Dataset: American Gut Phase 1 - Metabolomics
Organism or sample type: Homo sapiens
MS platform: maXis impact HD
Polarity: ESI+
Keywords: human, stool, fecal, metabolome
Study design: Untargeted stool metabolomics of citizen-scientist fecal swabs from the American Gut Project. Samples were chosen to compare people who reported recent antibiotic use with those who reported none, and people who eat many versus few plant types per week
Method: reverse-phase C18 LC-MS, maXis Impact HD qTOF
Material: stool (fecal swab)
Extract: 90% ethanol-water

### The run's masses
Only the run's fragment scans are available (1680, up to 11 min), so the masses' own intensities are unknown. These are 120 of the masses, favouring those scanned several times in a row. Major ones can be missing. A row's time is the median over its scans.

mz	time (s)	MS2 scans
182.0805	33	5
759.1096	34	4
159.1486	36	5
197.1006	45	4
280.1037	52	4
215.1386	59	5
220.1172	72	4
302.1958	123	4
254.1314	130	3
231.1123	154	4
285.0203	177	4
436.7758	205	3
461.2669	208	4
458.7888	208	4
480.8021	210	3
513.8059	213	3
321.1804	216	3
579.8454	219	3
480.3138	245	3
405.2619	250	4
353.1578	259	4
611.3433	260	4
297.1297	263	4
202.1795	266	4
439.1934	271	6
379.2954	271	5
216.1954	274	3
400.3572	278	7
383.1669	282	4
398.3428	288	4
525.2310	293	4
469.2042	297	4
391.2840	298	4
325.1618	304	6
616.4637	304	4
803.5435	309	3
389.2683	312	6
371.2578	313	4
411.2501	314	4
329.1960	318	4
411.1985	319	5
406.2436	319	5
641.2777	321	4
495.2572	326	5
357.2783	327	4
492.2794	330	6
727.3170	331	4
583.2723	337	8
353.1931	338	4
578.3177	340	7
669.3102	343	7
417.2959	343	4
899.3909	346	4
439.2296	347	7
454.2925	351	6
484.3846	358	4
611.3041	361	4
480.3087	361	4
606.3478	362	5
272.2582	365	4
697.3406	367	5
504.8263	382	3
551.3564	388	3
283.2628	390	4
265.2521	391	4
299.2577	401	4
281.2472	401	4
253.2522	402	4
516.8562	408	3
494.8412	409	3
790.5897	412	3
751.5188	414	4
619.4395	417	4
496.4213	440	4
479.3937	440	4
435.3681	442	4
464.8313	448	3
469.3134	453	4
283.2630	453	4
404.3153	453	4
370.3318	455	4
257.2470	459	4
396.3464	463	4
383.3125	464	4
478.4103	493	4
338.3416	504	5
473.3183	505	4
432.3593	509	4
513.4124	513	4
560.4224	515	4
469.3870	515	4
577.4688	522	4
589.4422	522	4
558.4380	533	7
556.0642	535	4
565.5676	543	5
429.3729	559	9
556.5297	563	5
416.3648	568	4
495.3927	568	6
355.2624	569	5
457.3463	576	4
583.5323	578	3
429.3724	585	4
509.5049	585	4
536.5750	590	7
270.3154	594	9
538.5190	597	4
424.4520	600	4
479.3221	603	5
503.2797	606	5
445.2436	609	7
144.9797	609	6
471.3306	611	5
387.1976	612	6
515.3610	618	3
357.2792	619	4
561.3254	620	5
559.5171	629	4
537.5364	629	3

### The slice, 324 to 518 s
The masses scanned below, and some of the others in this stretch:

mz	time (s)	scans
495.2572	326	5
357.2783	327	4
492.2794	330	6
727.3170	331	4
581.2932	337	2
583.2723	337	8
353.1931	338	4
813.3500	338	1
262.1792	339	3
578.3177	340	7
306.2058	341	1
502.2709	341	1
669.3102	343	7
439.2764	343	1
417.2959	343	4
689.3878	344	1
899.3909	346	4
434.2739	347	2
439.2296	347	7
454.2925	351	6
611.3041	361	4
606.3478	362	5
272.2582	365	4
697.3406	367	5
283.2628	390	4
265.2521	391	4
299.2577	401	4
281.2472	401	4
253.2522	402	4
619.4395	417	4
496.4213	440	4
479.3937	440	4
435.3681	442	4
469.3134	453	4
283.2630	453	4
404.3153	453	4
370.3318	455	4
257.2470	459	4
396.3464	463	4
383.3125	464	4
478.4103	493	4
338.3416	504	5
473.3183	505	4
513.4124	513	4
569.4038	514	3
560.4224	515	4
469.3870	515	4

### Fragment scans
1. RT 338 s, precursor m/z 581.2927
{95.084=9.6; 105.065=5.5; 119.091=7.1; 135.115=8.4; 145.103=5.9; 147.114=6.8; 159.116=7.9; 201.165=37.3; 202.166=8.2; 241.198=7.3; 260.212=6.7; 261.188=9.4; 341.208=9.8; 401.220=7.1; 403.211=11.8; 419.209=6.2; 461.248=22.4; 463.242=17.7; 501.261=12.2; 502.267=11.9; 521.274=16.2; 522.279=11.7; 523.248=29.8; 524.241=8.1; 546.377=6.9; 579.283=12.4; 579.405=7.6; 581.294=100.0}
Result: Ion formula probably C28H46NaO11+. A better scan would help confirm this.

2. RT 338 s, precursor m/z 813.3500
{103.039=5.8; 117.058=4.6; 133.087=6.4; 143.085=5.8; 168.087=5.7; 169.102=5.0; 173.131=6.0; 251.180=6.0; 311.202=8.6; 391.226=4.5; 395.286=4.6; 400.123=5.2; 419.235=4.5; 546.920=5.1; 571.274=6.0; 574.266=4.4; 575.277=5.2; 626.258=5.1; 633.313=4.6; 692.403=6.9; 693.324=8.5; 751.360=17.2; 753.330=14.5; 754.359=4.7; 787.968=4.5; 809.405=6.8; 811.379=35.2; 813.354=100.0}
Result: Losses from the precursor: C2H4O2 to 753.330. Fragments with one fitting formula: 143.085 C11H11+, 103.039 C4H7O3+. Formula: undetermined. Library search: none.

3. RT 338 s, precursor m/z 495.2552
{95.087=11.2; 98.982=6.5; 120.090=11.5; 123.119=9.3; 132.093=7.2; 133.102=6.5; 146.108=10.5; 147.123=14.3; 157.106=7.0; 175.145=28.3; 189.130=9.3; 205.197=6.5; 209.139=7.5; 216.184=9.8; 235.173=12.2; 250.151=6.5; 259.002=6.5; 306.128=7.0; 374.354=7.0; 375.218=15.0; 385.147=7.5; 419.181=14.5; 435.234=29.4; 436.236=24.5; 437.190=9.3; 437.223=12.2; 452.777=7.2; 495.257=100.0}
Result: Ion formula probably C24H40NaO9+. A better scan would help confirm this.

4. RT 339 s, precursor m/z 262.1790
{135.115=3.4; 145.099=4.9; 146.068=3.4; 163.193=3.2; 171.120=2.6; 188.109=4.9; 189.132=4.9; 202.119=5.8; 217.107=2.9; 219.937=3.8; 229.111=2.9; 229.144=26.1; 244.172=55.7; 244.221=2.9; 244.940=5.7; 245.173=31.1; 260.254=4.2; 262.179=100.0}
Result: Composition C16H24NO2+; not identified further. A better scan would help confirm this.

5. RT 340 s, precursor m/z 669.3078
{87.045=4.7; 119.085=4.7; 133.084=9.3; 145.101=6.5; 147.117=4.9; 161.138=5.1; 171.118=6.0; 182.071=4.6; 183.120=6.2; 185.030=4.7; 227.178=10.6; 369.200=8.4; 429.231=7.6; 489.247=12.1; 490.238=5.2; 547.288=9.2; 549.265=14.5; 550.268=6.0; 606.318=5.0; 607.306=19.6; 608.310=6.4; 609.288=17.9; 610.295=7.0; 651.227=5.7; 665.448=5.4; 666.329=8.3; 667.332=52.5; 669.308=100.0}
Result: Ion formula probably C31H50NaO14+. A better scan would help confirm this.

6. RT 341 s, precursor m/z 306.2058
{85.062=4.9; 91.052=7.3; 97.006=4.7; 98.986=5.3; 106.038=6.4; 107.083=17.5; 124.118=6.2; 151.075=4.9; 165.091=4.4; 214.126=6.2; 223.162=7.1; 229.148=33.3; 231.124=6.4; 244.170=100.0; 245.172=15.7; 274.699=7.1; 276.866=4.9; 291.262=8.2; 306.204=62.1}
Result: Likely formula C18H27NO3 ([M+H]+, ion C18H28NO3+). A better scan would help confirm this. Confidence 0.82.
Assigned peaks: 151.075 = C9H11O2+; 165.091 = C10H13O2+; 244.170 = C16H22NO+ (C2H6O2 lost); 306.204 = C18H28NO3+ precursor
Ranked candidates for C18H27NO3 [M+H]+: Droxypropine, CCC(=O)C1(c2ccccc2)CCN(CCOCCO)CC1 38%; not listed 62%

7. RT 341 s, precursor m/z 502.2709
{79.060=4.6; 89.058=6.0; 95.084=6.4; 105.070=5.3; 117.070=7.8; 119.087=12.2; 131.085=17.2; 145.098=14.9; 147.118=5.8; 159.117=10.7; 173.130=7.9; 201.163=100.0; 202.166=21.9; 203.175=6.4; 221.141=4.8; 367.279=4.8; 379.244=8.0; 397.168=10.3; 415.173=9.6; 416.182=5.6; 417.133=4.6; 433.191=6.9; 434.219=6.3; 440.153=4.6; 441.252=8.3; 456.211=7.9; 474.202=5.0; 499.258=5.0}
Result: Ion formula probably C30H36N3O4+. Confidence 0.61.
Assigned peaks: 105.070 = C8H9+; 117.070 = C9H9+; 131.085 = C10H11+; 159.117 = C12H15+; 201.163 = C15H21+; 203.175 = C10H23N2O2+; 397.168 = C26H23NO3+•; 441.252 = C29H33N2O2+ (CH3NO2 lost)

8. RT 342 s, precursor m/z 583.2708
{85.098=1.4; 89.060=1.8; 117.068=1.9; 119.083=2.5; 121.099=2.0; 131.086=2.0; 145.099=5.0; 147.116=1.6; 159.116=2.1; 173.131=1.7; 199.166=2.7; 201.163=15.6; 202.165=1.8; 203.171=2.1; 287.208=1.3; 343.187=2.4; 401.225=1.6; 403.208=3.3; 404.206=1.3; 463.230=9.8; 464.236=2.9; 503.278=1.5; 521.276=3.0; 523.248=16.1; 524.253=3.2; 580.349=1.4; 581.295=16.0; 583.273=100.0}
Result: Likely formula C27H44O12 ([M+Na]+, ion C27H44NaO12+). Confidence 0.73.
Assigned peaks: 89.060 = C4H9O2+; 131.086 = C10H11+; 147.116 = C11H15+; 159.116 = C12H15+; 173.131 = C13H17+; 201.163 = C15H21+; 343.187 = C19H28NaO4+; 403.208 = C21H32NaO6+; 523.248 = C25H40NaO10+ (C2H4O2 lost); 583.273 = C27H44NaO12+ precursor

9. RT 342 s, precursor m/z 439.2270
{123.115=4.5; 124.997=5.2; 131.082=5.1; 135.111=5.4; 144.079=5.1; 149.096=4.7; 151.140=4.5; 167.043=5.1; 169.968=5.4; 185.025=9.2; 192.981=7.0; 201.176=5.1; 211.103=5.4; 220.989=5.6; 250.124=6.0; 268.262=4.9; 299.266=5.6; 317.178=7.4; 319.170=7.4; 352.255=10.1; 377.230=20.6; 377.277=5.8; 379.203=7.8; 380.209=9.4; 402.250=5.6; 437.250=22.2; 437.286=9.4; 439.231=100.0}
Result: Ion formula probably C21H36NaO8+. A better scan would help confirm this.

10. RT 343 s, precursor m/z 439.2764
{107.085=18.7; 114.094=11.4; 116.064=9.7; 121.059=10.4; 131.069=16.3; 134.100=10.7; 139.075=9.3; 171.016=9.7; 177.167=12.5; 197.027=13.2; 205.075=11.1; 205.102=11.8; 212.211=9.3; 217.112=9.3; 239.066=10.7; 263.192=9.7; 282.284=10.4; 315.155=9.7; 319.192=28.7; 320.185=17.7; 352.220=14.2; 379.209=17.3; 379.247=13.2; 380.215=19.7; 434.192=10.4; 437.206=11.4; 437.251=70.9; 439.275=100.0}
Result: Ion formula probably C21H40N2NaO6+. Another ion of the same compound would help confirm this.

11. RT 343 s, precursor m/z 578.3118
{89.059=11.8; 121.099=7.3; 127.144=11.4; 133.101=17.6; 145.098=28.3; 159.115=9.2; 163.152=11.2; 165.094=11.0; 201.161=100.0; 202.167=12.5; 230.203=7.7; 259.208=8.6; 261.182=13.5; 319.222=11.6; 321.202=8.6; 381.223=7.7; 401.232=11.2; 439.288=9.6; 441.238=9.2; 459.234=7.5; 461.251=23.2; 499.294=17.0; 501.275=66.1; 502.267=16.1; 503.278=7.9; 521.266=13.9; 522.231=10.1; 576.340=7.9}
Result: Elutes with scan 8, and the two masses fit one molecule, C27H44O12, as [M+Na]+ there and [M+NH4]+ here. From this scan alone: Fragments with one fitting formula: 133.101 C10H13+, 89.059 C4H9O2+. Formula: undetermined. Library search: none.

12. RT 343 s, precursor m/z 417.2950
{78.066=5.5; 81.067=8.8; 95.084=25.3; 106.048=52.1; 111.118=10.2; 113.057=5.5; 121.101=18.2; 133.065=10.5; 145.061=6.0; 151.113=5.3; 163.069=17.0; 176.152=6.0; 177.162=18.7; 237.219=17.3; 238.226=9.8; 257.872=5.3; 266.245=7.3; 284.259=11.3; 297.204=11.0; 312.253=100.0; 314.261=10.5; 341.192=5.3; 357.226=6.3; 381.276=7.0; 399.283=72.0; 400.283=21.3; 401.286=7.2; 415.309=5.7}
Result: Ion formula probably C21H41N2O6+. Confidence 0.57.
Assigned peaks: 121.101 = C9H13+; 133.065 = C9H9O+; 145.061 = C5H9N2O3+; 284.259 = C17H34NO2+; 297.204 = C17H29O4+; 312.253 = C18H34NO3+; 357.226 = C19H33O6+ (C2H8N2 lost); 381.276 = C21H37N2O4+ (2 H2O lost); 399.283 = C21H39N2O5+ (H2O lost)

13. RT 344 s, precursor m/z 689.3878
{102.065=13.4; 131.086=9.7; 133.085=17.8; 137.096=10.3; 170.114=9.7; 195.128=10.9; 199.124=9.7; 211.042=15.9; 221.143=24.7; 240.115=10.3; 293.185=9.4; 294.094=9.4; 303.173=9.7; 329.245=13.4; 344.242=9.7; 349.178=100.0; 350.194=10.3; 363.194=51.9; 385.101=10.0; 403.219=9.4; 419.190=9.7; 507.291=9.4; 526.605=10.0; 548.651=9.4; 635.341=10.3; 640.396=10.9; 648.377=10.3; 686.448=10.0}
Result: Fragments with one fitting formula: 131.086 C10H11+, 102.065 C3H8N3O+. Formula: undetermined. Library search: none.

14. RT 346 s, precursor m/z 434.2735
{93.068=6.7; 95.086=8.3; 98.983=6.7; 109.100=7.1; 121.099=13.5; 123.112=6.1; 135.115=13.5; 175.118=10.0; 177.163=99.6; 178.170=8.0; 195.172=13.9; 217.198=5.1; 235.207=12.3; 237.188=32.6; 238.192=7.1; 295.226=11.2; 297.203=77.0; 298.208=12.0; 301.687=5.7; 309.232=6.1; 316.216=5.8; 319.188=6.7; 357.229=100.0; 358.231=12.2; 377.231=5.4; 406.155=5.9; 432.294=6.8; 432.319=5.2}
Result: Composition C21H40NO8+; not identified further. A better scan would help confirm this.

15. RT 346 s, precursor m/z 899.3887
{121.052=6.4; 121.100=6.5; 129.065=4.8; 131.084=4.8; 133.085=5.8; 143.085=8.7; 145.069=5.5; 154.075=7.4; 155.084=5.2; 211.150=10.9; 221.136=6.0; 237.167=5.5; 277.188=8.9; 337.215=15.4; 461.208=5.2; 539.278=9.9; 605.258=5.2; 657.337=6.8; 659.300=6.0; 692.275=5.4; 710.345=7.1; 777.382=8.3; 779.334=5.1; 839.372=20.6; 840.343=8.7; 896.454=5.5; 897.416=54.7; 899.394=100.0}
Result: Fragments with one fitting formula: 155.084 C12H11+, 143.085 C11H11+. Formula: undetermined. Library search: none.

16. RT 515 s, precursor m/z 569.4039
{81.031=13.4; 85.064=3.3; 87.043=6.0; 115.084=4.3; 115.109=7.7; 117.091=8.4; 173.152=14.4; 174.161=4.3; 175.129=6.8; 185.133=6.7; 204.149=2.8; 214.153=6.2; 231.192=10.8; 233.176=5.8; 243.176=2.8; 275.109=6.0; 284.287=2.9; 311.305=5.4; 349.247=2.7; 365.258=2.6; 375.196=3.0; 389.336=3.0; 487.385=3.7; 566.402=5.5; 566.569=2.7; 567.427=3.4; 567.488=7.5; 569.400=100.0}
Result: Ion formula probably C30H58NaO8+. A better scan would help confirm this.

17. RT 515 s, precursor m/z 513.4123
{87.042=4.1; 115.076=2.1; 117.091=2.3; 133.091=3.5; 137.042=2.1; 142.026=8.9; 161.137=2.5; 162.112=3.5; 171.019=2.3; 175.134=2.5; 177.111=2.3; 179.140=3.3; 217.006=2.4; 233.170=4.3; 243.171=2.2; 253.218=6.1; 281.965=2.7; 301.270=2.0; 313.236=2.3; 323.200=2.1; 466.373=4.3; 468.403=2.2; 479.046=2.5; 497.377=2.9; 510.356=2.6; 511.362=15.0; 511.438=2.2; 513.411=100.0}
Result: Ion formula probably C28H58NaO6+. Another ion of the same compound would help confirm this.

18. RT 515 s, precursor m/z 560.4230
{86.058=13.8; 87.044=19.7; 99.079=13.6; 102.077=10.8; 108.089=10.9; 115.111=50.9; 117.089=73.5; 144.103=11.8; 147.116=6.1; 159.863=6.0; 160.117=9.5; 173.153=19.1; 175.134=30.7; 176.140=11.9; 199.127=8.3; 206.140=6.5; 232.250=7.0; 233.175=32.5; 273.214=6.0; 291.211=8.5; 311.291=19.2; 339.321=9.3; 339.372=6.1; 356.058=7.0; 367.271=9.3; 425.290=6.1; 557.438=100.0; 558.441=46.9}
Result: Fragments with one fitting formula: 147.116 C11H15+, 87.044 C4H7O2+. Formula: undetermined. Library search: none.

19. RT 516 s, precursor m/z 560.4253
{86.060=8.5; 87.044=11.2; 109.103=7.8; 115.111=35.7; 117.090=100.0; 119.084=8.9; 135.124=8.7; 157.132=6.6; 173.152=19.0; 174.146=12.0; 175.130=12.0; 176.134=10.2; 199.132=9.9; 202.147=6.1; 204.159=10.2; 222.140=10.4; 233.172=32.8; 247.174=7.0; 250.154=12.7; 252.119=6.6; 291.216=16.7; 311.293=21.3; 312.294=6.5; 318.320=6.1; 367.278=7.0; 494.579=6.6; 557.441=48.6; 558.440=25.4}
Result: Fragments with one fitting formula: 87.044 C4H7O2+, 86.060 C4H8NO+. Formula: undetermined. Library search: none.

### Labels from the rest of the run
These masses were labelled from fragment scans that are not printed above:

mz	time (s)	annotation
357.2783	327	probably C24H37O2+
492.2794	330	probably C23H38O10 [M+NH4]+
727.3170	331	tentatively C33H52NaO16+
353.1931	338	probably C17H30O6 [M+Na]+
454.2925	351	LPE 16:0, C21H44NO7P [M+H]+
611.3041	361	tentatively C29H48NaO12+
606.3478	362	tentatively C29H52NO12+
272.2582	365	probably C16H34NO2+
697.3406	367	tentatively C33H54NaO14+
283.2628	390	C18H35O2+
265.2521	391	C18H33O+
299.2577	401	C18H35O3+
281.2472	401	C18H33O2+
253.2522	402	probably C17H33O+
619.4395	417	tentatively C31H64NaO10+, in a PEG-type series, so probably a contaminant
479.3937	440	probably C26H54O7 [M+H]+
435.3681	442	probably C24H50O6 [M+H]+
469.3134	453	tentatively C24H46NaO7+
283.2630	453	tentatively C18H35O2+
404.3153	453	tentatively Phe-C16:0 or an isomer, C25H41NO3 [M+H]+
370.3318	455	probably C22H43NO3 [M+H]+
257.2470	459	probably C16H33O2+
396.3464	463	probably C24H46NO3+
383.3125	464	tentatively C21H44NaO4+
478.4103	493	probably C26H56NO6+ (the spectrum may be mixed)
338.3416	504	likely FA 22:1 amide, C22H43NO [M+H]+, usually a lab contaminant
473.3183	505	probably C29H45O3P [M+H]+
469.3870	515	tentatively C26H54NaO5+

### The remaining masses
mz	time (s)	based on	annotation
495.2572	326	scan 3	tentatively C24H40NaO9+
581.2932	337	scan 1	tentatively C28H46NaO11+
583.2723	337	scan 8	probably C27H44O12 [M+Na]+
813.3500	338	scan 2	not assigned
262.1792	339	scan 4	probably C16H24NO2+
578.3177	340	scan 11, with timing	probably [M+NH4]+ of the molecule that gives 583.2723 (C27H44O12)
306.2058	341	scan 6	probably C18H27NO3 [M+H]+
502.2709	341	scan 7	tentatively C30H36N3O4+
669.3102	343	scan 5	tentatively C31H50NaO14+
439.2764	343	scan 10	tentatively C21H40N2NaO6+
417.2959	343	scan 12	tentatively C21H41N2O6+
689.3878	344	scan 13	not assigned
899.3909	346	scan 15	not assigned
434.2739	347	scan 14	probably C21H40NO8+
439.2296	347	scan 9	tentatively C21H36NaO8+
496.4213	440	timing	probably [M+NH4]+ of the molecule that gives 479.3937 (C26H54O7)
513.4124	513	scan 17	tentatively C28H58NaO6+
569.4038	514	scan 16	tentatively C30H58NaO8+
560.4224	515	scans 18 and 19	not assigned

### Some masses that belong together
- At 337 s, 2 masses probably come from one molecule, C27H44O12: 583.2723 [M+Na]+ and 578.3177 [M+NH4]+.
- At 440 s, 2 masses probably come from one molecule, C26H54O7: 479.3937 [M+H]+ and 496.4213 [M+NH4]+.